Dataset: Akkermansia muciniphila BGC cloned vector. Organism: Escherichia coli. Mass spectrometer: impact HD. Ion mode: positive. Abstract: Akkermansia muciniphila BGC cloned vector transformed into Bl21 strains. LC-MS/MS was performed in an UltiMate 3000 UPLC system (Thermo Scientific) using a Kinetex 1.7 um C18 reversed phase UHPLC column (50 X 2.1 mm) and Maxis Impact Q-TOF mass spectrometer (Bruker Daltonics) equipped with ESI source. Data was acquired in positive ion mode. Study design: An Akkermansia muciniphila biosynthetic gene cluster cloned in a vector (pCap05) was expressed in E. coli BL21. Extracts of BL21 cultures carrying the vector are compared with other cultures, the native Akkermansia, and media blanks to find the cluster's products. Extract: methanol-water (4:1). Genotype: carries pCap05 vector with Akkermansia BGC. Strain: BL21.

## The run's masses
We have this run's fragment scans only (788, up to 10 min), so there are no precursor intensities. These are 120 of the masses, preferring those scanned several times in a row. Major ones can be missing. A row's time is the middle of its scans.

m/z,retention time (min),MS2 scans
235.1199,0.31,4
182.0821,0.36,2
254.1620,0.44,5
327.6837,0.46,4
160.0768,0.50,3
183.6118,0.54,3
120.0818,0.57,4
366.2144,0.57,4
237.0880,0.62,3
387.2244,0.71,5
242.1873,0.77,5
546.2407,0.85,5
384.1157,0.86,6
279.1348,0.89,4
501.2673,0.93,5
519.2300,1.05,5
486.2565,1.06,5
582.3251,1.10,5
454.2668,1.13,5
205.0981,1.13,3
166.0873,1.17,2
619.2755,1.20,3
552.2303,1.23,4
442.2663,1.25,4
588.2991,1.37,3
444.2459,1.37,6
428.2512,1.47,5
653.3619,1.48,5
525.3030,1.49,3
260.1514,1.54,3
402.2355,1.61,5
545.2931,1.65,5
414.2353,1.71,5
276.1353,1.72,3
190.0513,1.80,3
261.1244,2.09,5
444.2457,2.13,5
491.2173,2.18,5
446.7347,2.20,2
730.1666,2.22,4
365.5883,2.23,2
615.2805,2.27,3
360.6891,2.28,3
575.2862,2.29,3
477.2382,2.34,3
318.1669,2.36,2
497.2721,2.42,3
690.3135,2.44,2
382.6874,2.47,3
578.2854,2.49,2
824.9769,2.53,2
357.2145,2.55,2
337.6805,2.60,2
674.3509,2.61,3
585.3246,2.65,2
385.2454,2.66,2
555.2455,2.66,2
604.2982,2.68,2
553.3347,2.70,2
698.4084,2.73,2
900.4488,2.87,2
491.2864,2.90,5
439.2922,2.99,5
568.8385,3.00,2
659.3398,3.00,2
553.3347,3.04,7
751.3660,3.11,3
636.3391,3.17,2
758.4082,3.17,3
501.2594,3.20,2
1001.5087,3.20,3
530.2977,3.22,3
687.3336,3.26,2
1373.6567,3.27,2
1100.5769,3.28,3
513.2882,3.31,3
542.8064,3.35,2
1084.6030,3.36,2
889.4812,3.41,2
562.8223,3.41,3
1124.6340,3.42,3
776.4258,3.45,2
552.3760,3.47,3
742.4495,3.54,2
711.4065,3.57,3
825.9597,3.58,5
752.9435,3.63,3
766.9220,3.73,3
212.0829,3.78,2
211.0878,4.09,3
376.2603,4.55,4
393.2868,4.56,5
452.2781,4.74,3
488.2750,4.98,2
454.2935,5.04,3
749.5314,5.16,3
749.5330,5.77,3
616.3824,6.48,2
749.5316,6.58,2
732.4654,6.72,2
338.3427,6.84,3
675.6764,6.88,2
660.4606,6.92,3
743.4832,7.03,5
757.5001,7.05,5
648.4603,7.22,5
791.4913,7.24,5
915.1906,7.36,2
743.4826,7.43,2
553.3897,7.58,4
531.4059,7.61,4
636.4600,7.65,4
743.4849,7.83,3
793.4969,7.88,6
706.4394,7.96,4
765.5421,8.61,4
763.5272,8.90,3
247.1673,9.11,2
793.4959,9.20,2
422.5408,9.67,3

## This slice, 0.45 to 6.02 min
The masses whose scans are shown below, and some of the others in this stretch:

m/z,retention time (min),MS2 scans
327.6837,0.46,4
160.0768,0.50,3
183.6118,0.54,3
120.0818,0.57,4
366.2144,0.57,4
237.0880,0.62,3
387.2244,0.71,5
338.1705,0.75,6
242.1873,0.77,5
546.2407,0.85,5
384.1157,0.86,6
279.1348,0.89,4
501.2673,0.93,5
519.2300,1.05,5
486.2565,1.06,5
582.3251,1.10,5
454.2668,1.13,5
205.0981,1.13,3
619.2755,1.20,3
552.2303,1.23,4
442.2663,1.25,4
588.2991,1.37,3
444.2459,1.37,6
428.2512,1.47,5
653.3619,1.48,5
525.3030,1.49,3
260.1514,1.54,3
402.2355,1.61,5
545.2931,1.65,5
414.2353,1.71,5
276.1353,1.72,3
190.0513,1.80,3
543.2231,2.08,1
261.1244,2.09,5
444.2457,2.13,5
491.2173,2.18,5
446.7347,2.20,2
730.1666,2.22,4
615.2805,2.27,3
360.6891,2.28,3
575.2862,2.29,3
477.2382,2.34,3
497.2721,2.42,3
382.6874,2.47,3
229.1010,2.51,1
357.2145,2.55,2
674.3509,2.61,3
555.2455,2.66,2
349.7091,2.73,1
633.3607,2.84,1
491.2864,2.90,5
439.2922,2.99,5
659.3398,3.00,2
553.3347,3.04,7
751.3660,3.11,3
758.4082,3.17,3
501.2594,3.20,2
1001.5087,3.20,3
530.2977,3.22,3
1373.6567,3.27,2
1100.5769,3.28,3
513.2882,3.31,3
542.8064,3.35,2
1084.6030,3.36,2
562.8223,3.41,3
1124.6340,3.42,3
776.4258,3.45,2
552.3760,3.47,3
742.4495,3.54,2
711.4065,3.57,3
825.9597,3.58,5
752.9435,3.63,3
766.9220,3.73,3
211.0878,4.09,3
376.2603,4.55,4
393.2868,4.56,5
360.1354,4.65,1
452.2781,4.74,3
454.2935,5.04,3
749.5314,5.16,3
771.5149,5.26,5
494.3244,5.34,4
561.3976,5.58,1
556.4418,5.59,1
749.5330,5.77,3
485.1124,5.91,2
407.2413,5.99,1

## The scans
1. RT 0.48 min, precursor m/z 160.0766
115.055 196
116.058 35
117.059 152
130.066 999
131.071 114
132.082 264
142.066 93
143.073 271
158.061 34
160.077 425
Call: Tentatively quinolin-4-ylmethanol, OCc1ccnc2ccccc12 (C10H9NO, [M+H]+). Confidence 0.60. Likely class: Quinolines and derivatives.
Annotated peaks: 160.077 C10H10NO+ precursor; 142.066 C10H8N+ (H2O lost); 132.082 C9H10N+ (CO lost); 130.066 C9H8N+ (CH2O lost); 115.055 C9H7+ (CH3NO lost)
Ranked candidates for C10H9NO [M+H]+: quinolin-4-ylmethanol, OCc1ccnc2ccccc12 (60%); other (40%)

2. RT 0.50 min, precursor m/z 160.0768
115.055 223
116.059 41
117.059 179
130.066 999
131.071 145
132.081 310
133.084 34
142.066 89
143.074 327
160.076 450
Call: Tentatively quinolin-4-ylmethanol, OCc1ccnc2ccccc12 (C10H9NO, [M+H]+). Confidence 0.60. Likely class: Quinolines and derivatives.
Annotated peaks: 160.076 C10H10NO+ precursor; 142.066 C10H8N+ (H2O lost); 132.081 C9H10N+ (CO lost); 130.066 C9H8N+ (CH2O lost); 115.055 C9H7+ (CH3NO lost)
Ranked candidates for C10H9NO [M+H]+: quinolin-4-ylmethanol, OCc1ccnc2ccccc12 (60%); other (40%)

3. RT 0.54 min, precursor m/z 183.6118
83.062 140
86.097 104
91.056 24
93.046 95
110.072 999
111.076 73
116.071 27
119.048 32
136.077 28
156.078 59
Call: Unassigned.

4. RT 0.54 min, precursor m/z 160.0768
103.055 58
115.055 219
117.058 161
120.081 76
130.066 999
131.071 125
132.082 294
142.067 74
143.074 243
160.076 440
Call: Tentatively quinolin-4-ylmethanol, OCc1ccnc2ccccc12 (C10H9NO, [M+H]+). Confidence 0.60. Likely class: Quinolines and derivatives.
Annotated peaks: 160.076 C10H10NO+ precursor; 142.067 C10H8N+ (H2O lost); 132.082 C9H10N+ (CO lost); 130.066 C9H8N+ (CH2O lost); 115.055 C9H7+ (CH3NO lost); 103.055 C8H7+ (C2H3NO lost)
Ranked candidates for C10H9NO [M+H]+: quinolin-4-ylmethanol, OCc1ccnc2ccccc12 (60%); other (40%)

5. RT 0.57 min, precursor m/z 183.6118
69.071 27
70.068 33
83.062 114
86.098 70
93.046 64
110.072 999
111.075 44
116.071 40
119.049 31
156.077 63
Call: No confident match or formula.

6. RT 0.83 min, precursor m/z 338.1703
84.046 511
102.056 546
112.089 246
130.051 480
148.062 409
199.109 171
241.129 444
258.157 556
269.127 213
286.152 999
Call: By mass alone: 130.051 C5H8NO3+, 102.056 C4H8NO2+, 84.046 C4H6NO+. Commonly read as 84.046 (glutamate or glutamine fragment), though other structures fit.

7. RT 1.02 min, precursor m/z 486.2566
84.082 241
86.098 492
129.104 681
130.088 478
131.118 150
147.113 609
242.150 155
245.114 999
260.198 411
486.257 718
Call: Tentative composition C21H36N5O8+. This scan alone may not settle the call. Confidence 0.76.
Annotated peaks: 486.257 C21H36N5O8+ precursor; 260.198 C12H26N3O3+; 147.113 C6H15N2O2+; 130.088 C6H12NO2+; 129.104 C6H13N2O+; 86.098 C5H12N+; 84.082 C5H10N+

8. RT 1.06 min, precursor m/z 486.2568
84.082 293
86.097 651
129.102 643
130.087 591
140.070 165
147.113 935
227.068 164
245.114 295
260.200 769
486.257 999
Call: Tentative composition C21H36N5O8+. Confidence 0.78.
Annotated peaks: 486.257 C21H36N5O8+ precursor; 260.200 C12H26N3O3+; 245.114 C10H17N2O5+; 227.068 C9H11N2O5+; 147.113 C6H15N2O2+; 130.087 C6H12NO2+; 129.102 C6H13N2O+; 86.097 C5H12N+; 84.082 C5H10N+

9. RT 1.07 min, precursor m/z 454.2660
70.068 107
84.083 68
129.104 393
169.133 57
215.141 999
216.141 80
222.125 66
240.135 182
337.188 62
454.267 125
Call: C21H36N5O6+; most likely C21H35N5O6 as [M+H]+. No structure assigned. Confidence 0.92. Likely class: Polypeptides. This scan alone may not settle the call.
Annotated peaks: 454.267 C21H36N5O6+ precursor; 337.188 C16H25N4O4+; 240.135 C11H18N3O3+; 222.125 C11H16N3O2+; 215.141 C10H19N2O3+; 129.104 C6H13N2O+
Ranked candidates for C21H35N5O6 [M+H]+: CC(C)C(NC(=O)C1CCCN1C(=O)C(CCCCN)NC(=O)C1CCC(=O)N1)C(=O)O (in silico) (20%); other (80%)

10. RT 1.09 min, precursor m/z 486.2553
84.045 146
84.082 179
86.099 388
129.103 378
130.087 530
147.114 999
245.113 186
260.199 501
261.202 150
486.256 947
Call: Tentative composition C21H36N5O8+. This scan alone may not settle the call. Confidence 0.76.
Annotated peaks: 486.256 C21H36N5O8+ precursor; 260.199 C12H26N3O3+; 147.114 C6H15N2O2+; 130.087 C6H12NO2+; 129.103 C6H13N2O+; 84.082 C5H10N+; 84.045 C4H6NO+

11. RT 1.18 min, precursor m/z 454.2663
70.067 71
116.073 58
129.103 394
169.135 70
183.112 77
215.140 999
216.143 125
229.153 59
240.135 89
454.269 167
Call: C21H36N5O6+; most likely C21H35N5O6 as [M+H]+. No structure assigned. Confidence 0.91. Likely class: Polypeptides. This scan alone may not settle the call.
Annotated peaks: 454.269 C21H36N5O6+ precursor; 240.135 C11H18N3O3+; 215.140 C10H19N2O3+; 169.135 C9H17N2O+; 129.103 C6H13N2O+; 116.073 C5H10NO2+
Ranked candidates for C21H35N5O6 [M+H]+: CC(C)C(NC(=O)C1CCCN1C(=O)C(CCCCN)NC(=O)C1CCC(=O)N1)C(=O)O (in silico) (20%); other (80%)

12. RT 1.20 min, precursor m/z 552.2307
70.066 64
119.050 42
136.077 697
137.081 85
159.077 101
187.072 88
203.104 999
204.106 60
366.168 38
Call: [M+H]+ of C24H33N5O10; a weak lead is CC(NC(=O)C(N)CC(=O)O)C(=O)NC(Cc1ccc(O)cc1)C(=O)N1CCCC1C(=O)NC(CO)C(=O)O or something close to it. Confidence 0.51. Likely class: Polypeptides.
Annotated peaks: 203.104 C8H15N2O4+; 187.072 C7H11N2O4+; 159.077 C6H11N2O3+; 136.077 C8H10NO+; 119.050 C8H7O+; 70.066 C4H8N+
Ranked candidates for C24H33N5O10 [M+H]+: CC(NC(=O)C(N)CC(=O)O)C(=O)NC(Cc1ccc(O)cc1)C(=O)N1CCCC1C(=O)NC(CO)C(=O)O (24%); NCC(=O)NC(CCC(=O)O)C(=O)NC(Cc1ccc(O)cc1)C(=O)N1CCCC1C(=O)NC(CO)C(=O)O (in silico) (3%); other (73%)

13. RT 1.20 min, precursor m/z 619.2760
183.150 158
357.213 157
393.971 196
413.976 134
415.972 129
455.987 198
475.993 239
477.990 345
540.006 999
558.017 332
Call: Tentative composition C25H43N6O10S+. This ion alone may not settle the call. Much of the strong signal is not assigned to this ion.

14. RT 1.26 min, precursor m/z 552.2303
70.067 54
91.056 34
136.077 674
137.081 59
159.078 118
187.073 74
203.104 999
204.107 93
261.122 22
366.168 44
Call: [M+H]+ of C24H33N5O10; a weak lead is CC(NC(=O)C(N)CC(=O)O)C(=O)NC(Cc1ccc(O)cc1)C(=O)N1CCCC1C(=O)NC(CO)C(=O)O or something close to it. Confidence 0.51. Likely class: Polypeptides.
Annotated peaks: 203.104 C8H15N2O4+; 187.073 C7H11N2O4+; 159.078 C6H11N2O3+; 136.077 C8H10NO+; 70.067 C4H8N+
Ranked candidates for C24H33N5O10 [M+H]+: CC(NC(=O)C(N)CC(=O)O)C(=O)NC(Cc1ccc(O)cc1)C(=O)N1CCCC1C(=O)NC(CO)C(=O)O (24%); NCC(=O)NC(CCC(=O)O)C(=O)NC(Cc1ccc(O)cc1)C(=O)N1CCCC1C(=O)NC(CO)C(=O)O (in silico) (3%); other (73%)

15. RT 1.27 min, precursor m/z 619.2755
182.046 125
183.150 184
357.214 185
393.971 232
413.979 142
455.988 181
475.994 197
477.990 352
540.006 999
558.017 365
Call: Tentative composition C25H43N6O10S+. This ion alone may not settle the call. Much of the strong signal is not assigned to this ion.

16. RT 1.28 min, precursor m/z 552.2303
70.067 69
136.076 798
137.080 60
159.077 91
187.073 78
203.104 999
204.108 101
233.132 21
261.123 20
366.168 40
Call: [M+H]+ of C24H33N5O10; a weak lead is CC(NC(=O)C(N)CC(=O)O)C(=O)NC(Cc1ccc(O)cc1)C(=O)N1CCCC1C(=O)NC(CO)C(=O)O or something close to it. Confidence 0.52. Likely class: Polypeptides.
Annotated peaks: 203.104 C8H15N2O4+; 187.073 C7H11N2O4+; 159.077 C6H11N2O3+; 136.076 C8H10NO+; 70.067 C4H8N+
Ranked candidates for C24H33N5O10 [M+H]+: CC(NC(=O)C(N)CC(=O)O)C(=O)NC(Cc1ccc(O)cc1)C(=O)N1CCCC1C(=O)NC(CO)C(=O)O (24%); NCC(=O)NC(CCC(=O)O)C(=O)NC(Cc1ccc(O)cc1)C(=O)N1CCCC1C(=O)NC(CO)C(=O)O (in silico) (3%); other (73%)

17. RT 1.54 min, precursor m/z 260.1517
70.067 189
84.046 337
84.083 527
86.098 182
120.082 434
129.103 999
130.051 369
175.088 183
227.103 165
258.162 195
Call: By mass alone: 86.098 C5H12N+, 84.083 C5H10N+, 84.046 C4H6NO+, 70.067 C4H8N+. Commonly read as 86.098 (leucine or isoleucine immonium), 84.083 (lysine or pipecolate immonium), 84.046 (glutamate or glutamine fragment), though other structures fit.

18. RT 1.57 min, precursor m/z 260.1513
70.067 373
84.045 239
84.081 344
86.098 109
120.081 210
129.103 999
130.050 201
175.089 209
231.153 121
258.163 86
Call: By mass alone: 86.098 C5H12N+, 84.081 C5H10N+. Commonly read as 84.081 (lysine or pipecolate immonium), though other structures fit.

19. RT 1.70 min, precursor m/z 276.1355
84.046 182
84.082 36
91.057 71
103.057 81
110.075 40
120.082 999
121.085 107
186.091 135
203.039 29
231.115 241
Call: [M+H]+ of C14H17N3O3; a weak lead is Cyclo(S-Phe-S-Gln), NC(=O)CCC1NC(=O)C(Cc2ccccc2)NC1=O or something close to it. Confidence 0.66. Likely class: Carboxylic acids and derivatives.
Annotated peaks: 231.115 C13H15N2O2+ (CH3NO lost); 186.091 C12H12NO+ (C2H6N2O2 lost); 120.082 C8H10N+; 84.046 C4H6NO+

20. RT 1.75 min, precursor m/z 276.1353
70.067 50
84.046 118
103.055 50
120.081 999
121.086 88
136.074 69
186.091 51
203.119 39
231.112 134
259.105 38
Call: [M+H]+ of C14H17N3O3; a weak lead is Cyclo(S-Phe-S-Gln), NC(=O)CCC1NC(=O)C(Cc2ccccc2)NC1=O or something close to it. Confidence 0.66. Likely class: Carboxylic acids and derivatives.
Annotated peaks: 186.091 C12H12NO+ (C2H6N2O2 lost); 136.074 C3H10N3O3+; 120.081 C8H10N+; 103.055 C8H7+; 84.046 C4H6NO+; 70.067 C4H8N+

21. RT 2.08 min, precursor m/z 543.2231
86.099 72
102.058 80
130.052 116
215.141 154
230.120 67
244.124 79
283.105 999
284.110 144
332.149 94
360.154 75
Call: [2M+Na]+ of C14H16N2O3; probably cyclo(tyrosyl-prolyl), O=C1NC(Cc2ccc(O)cc2)C(=O)N2CCCC12 or a near isomer. Confidence 0.81. Likely class: Carboxylic acids and derivatives. This ion alone may not settle the call.
Annotated peaks: 230.120 C14H16NO2+; 130.052 C5H8NO3+; 86.099 C5H12N+

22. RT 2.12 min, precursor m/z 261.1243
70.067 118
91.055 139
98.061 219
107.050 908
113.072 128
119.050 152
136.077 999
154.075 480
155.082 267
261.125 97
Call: Elutes with scan 21, and the two masses fit one molecule, C14H16N2O3, as [2M+Na]+ there and [M+H]+ here. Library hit: cyclo(tyrosyl-prolyl); C14H16N2O3; [M+H]+; C12CCCN1C(=O)C(Cc1ccc(O)cc1)N=C2O. Class: Organic acids and derivatives > Carboxylic acids and derivatives.
Annotated peaks: 261.125 C14H17N2O3+ precursor; 155.082 C7H11N2O2+; 136.077 C8H10NO+ tyrosine immonium; 119.050 C8H7O+; 113.072 C5H9N2O+; 107.050 C7H7O+ hydroxybenzyl; 98.061 C5H8NO+; 91.055 C7H7+ benzyl/tropylium; 70.067 C4H8N+ pyrrolinium (proline/pyrrolidine immonium)

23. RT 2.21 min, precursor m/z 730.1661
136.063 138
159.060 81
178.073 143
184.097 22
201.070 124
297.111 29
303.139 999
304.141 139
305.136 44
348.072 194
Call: [M+H]+ of C23H37N7O14P2S, probably 3'-dephospho-acetyl-coenzyme A, CC(=O)SCCNC(=O)CCNC(=O)C(O)C(C)(C)COP(=O)(O)OP(=O)(O)OCC1OC(n2cnc3c(N)ncnc32)C(O)C1O. Confidence 0.71. Likely class: Fatty Acyls.
Ranked candidates for C23H37N7O14P2S [M+H]+: 3'-dephospho-acetyl-coenzyme A, CC(=O)SCCNC(=O)CCNC(=O)C(O)C(C)(C)COP(=O)(O)OP(=O)(O)OCC1OC(n2cnc3c(N)ncnc32)C(O)C1O (71%); other (29%)

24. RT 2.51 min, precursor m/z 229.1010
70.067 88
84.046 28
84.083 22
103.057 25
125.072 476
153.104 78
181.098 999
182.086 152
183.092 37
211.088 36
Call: [M+H]+ of C10H16N2O2S; a weak lead is cyclo(methionylpropyl), CSCCC1NC(=O)C2CCCN2C1=O or something close to it. Confidence 0.59.
Annotated peaks: 181.098 C9H13N2O2+ (CH4S lost); 153.104 C8H13N2O+ (C2H4OS lost); 125.072 C6H9N2O+; 70.067 C4H8N+

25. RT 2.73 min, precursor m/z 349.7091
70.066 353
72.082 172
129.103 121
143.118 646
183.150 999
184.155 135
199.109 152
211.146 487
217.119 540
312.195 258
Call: By mass alone: 72.082 C4H10N+, 70.066 C4H8N+. Commonly read as 70.066 (proline immonium), though other structures fit.

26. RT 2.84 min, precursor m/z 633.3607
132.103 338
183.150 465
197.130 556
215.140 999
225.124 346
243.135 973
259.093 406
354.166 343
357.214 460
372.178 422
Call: C31H49N6O8+; most likely C31H48N6O8 as [M+H]+. No structure assigned. Confidence 0.92. Likely class: Polypeptides. This scan alone may not settle the call.
Annotated peaks: 372.178 C16H26N3O7+; 225.124 C11H17N2O3+; 215.140 C10H19N2O3+; 197.130 C10H17N2O2+; 183.150 C10H19N2O+; 132.103 C6H14NO2+

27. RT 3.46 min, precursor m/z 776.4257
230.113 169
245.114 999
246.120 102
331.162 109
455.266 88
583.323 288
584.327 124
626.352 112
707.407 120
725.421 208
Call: Tentative composition C37H58N7O11+. This ion alone may not settle the call. Confidence 0.63.
Annotated peaks: 707.407 C34H55N6O10+ (C3H3NO lost)

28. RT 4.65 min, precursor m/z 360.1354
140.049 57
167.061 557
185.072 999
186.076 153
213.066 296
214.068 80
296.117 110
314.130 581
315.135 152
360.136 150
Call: [M+H]+ of C21H17N3O3, probably O=C(NC(Cc1ccccc1)C(=O)O)c1nccc2c1[nH]c1ccccc12. Confidence 0.73. Likely class: Carboxylic acids and derivatives.
Annotated peaks: 360.136 C21H18N3O3+ precursor; 314.130 C20H16N3O+ (CH2O2 lost); 213.066 C12H9N2O2+; 185.072 C11H9N2O+; 167.061 C11H7N2+; 140.049 C10H6N+
Ranked candidates for C21H17N3O3 [M+H]+: O=C(NC(Cc1ccccc1)C(=O)O)c1nccc2c1[nH]c1ccccc12 (73%); O=C(NC(Cc1ccccc1)C(=O)O)c1cc2c(cn1)[nH]c1ccccc12 (6%); other (21%)

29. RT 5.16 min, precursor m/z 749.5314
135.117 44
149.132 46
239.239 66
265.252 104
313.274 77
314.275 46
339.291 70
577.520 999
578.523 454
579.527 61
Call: Tentative composition C40H78O10P+.
Annotated peaks: 339.291 C21H39O3+; 313.274 C19H37O3+; 239.239 C16H31O+; 149.132 C11H17+; 135.117 C10H15+

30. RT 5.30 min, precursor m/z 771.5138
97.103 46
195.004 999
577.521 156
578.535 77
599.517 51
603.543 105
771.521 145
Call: C40H77NaO10P+; most likely C40H77O10P as [M+Na]+. No structure assigned. Confidence 0.86. Likely class: Glycerophospholipids.
Annotated peaks: 771.521 C40H77NaO10P+ precursor; 603.543 C39H71O4+; 195.004 C3H9NaO6P+; 97.103 C7H13+

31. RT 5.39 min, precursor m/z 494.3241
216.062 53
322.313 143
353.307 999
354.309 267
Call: Probably LPE 19:1, C24H48NO7P, as [M+H]+. Confidence 0.81.
Annotated peaks: 353.307 C22H41O3+; 322.313 C21H40NO+

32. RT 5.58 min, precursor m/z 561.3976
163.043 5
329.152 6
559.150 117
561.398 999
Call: Tentative composition C28H58NaO9+. This ion alone may not settle the call.

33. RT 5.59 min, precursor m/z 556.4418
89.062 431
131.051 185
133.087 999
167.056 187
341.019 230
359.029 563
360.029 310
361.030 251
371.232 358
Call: C28H62NO9+; most likely C28H58O9 as [M+NH4]+. No structure assigned. Much of the strong signal is not assigned to this ion.

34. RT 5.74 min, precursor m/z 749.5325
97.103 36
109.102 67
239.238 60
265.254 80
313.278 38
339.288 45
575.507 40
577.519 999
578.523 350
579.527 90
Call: Tentative composition C40H78O10P+.
Annotated peaks: 575.507 C37H67O4+; 265.254 C18H33O+; 239.238 C16H31O+; 109.102 C8H13+

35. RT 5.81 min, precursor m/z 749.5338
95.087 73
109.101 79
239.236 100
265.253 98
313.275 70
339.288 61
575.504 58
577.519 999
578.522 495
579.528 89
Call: Tentative composition C40H78O10P+.
Annotated peaks: 313.275 C19H37O3+; 265.253 C18H33O+; 109.101 C8H13+; 95.087 C7H11+

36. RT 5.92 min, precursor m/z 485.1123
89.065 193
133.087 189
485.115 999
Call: Ion formula C23H21F3N2NaO3S+; adduct and structure open. This ion alone may not settle the call. Confidence 0.90.

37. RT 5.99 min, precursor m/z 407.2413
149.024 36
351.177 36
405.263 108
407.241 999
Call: Ion formula C21H36NaO6+; adduct and structure open. This ion alone may not settle the call.

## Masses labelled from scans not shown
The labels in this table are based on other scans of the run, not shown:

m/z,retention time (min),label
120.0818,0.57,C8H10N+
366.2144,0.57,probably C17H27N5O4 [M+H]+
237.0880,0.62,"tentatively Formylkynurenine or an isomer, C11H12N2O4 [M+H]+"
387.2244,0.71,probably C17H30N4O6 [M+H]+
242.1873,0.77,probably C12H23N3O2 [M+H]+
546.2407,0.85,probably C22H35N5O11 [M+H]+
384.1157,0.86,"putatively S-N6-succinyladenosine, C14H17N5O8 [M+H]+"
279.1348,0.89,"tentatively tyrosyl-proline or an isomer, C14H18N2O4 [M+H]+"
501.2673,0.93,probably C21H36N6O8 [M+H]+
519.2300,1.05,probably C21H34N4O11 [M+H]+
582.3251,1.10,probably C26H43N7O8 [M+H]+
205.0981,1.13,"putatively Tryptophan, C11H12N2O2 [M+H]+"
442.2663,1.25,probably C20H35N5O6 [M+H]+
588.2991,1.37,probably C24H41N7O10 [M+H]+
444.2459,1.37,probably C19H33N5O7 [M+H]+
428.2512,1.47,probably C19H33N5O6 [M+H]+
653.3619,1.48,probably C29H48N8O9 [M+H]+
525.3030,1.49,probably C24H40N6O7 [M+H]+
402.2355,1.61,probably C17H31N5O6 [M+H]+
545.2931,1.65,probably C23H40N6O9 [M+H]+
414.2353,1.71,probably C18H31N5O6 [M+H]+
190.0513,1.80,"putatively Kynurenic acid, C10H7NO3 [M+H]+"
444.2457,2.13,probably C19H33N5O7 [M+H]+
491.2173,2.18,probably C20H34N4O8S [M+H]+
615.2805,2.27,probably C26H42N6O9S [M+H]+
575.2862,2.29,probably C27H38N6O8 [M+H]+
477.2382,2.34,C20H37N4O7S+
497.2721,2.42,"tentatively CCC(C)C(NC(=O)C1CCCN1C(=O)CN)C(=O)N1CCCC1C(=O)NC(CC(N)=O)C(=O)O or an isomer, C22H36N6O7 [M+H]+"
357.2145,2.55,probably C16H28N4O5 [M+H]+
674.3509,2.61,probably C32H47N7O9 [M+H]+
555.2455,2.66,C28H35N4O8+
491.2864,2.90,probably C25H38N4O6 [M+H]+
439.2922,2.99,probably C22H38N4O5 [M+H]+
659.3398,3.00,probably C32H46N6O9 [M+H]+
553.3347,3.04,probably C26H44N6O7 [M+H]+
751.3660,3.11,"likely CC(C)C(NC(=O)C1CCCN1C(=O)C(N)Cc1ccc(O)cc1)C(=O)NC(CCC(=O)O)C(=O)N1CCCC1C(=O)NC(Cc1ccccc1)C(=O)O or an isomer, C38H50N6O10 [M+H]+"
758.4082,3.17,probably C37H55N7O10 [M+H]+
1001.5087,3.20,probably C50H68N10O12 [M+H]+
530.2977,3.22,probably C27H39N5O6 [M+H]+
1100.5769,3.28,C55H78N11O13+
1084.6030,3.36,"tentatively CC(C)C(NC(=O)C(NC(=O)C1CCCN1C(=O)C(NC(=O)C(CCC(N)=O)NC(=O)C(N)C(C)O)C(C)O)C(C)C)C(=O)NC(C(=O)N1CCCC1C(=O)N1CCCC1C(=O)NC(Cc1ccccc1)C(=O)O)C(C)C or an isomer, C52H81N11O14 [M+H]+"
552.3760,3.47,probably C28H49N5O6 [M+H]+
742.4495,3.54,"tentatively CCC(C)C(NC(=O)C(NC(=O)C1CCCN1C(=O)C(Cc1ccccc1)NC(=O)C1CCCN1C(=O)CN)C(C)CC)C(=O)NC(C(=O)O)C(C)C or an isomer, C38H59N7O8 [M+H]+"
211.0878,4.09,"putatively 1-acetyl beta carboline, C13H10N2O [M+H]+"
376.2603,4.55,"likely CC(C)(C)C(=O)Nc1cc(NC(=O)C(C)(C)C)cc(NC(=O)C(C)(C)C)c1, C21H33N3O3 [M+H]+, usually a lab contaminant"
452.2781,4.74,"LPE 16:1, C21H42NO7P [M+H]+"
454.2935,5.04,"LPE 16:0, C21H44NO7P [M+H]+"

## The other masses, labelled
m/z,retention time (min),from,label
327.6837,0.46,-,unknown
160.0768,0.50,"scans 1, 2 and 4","tentatively quinolin-4-ylmethanol, C10H9NO [M+H]+"
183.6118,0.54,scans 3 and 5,unknown
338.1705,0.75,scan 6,unknown
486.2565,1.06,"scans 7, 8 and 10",tentatively C21H36N5O8+
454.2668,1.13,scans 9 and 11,probably C21H35N5O6 [M+H]+
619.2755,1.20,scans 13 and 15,tentatively C25H43N6O10S+ (the spectrum may be mixed)
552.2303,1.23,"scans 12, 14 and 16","tentatively CC(NC(=O)C(N)CC(=O)O)C(=O)NC(Cc1ccc(O)cc1)C(=O)N1CCCC1C(=O)NC(CO)C(=O)O or an isomer, C24H33N5O10 [M+H]+"
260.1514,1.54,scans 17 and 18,unknown
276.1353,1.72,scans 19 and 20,"tentatively Cyclo(S-Phe-S-Gln) or an isomer, C14H17N3O3 [M+H]+"
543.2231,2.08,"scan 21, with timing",probably [2M+Na]+ of the molecule that gives 261.1244 (putatively cyclo(tyrosyl-prolyl))
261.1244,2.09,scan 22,"putatively cyclo(tyrosyl-prolyl), C14H16N2O3 [M+H]+"
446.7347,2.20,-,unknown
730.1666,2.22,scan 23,"likely 3'-dephospho-acetyl-coenzyme A, C23H37N7O14P2S [M+H]+"
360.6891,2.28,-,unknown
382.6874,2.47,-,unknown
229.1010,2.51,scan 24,"tentatively cyclo(methionylpropyl) or an isomer, C10H16N2O2S [M+H]+"
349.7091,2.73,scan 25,unknown
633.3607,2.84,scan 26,probably C31H48N6O8 [M+H]+
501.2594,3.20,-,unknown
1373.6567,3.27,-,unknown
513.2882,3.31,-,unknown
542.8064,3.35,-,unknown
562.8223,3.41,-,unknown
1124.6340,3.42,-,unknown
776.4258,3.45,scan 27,tentatively C37H58N7O11+
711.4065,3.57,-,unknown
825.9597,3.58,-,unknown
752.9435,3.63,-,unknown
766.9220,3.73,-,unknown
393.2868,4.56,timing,"probably [M+NH4]+ of the molecule that gives 376.2603 (C21H33N3O3), usually a lab contaminant"
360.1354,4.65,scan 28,"likely O=C(NC(Cc1ccccc1)C(=O)O)c1nccc2c1[nH]c1ccccc12, C21H17N3O3 [M+H]+"
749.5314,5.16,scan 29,tentatively C40H78O10P+
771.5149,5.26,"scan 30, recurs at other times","probably C40H77O10P [M+Na]+ (perhaps background, or a peak's tail)"
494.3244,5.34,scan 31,"likely LPE 19:1, C24H48NO7P [M+H]+"
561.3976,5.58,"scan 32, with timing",probably [M+Na]+ of the molecule that gives 556.4418 (C28H58O9)
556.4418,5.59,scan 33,probably C28H58O9 [M+NH4]+ (the spectrum may be mixed)
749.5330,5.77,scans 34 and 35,tentatively C40H78O10P+
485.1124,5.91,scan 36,probably C23H21F3N2NaO3S+
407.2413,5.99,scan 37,probably C21H36NaO6+

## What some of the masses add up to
- At 2.09 min, 2 masses probably come from one molecule, putatively cyclo(tyrosyl-prolyl) (C14H16N2O3): 261.1244 [M+H]+ and 543.2231 [2M+Na]+.
- At 4.55 min, 2 masses probably come from one molecule, likely CC(C)(C)C(=O)Nc1cc(NC(=O)C(C)(C)C)cc(NC(=O)C(C)(C)C)c1 (C21H33N3O3), usually a lab contaminant: 376.2603 [M+H]+ and 393.2868 [M+NH4]+.
- At 5.59 min, 2 masses probably come from one molecule, C28H58O9: 556.4418 [M+NH4]+ and 561.3976 [M+Na]+.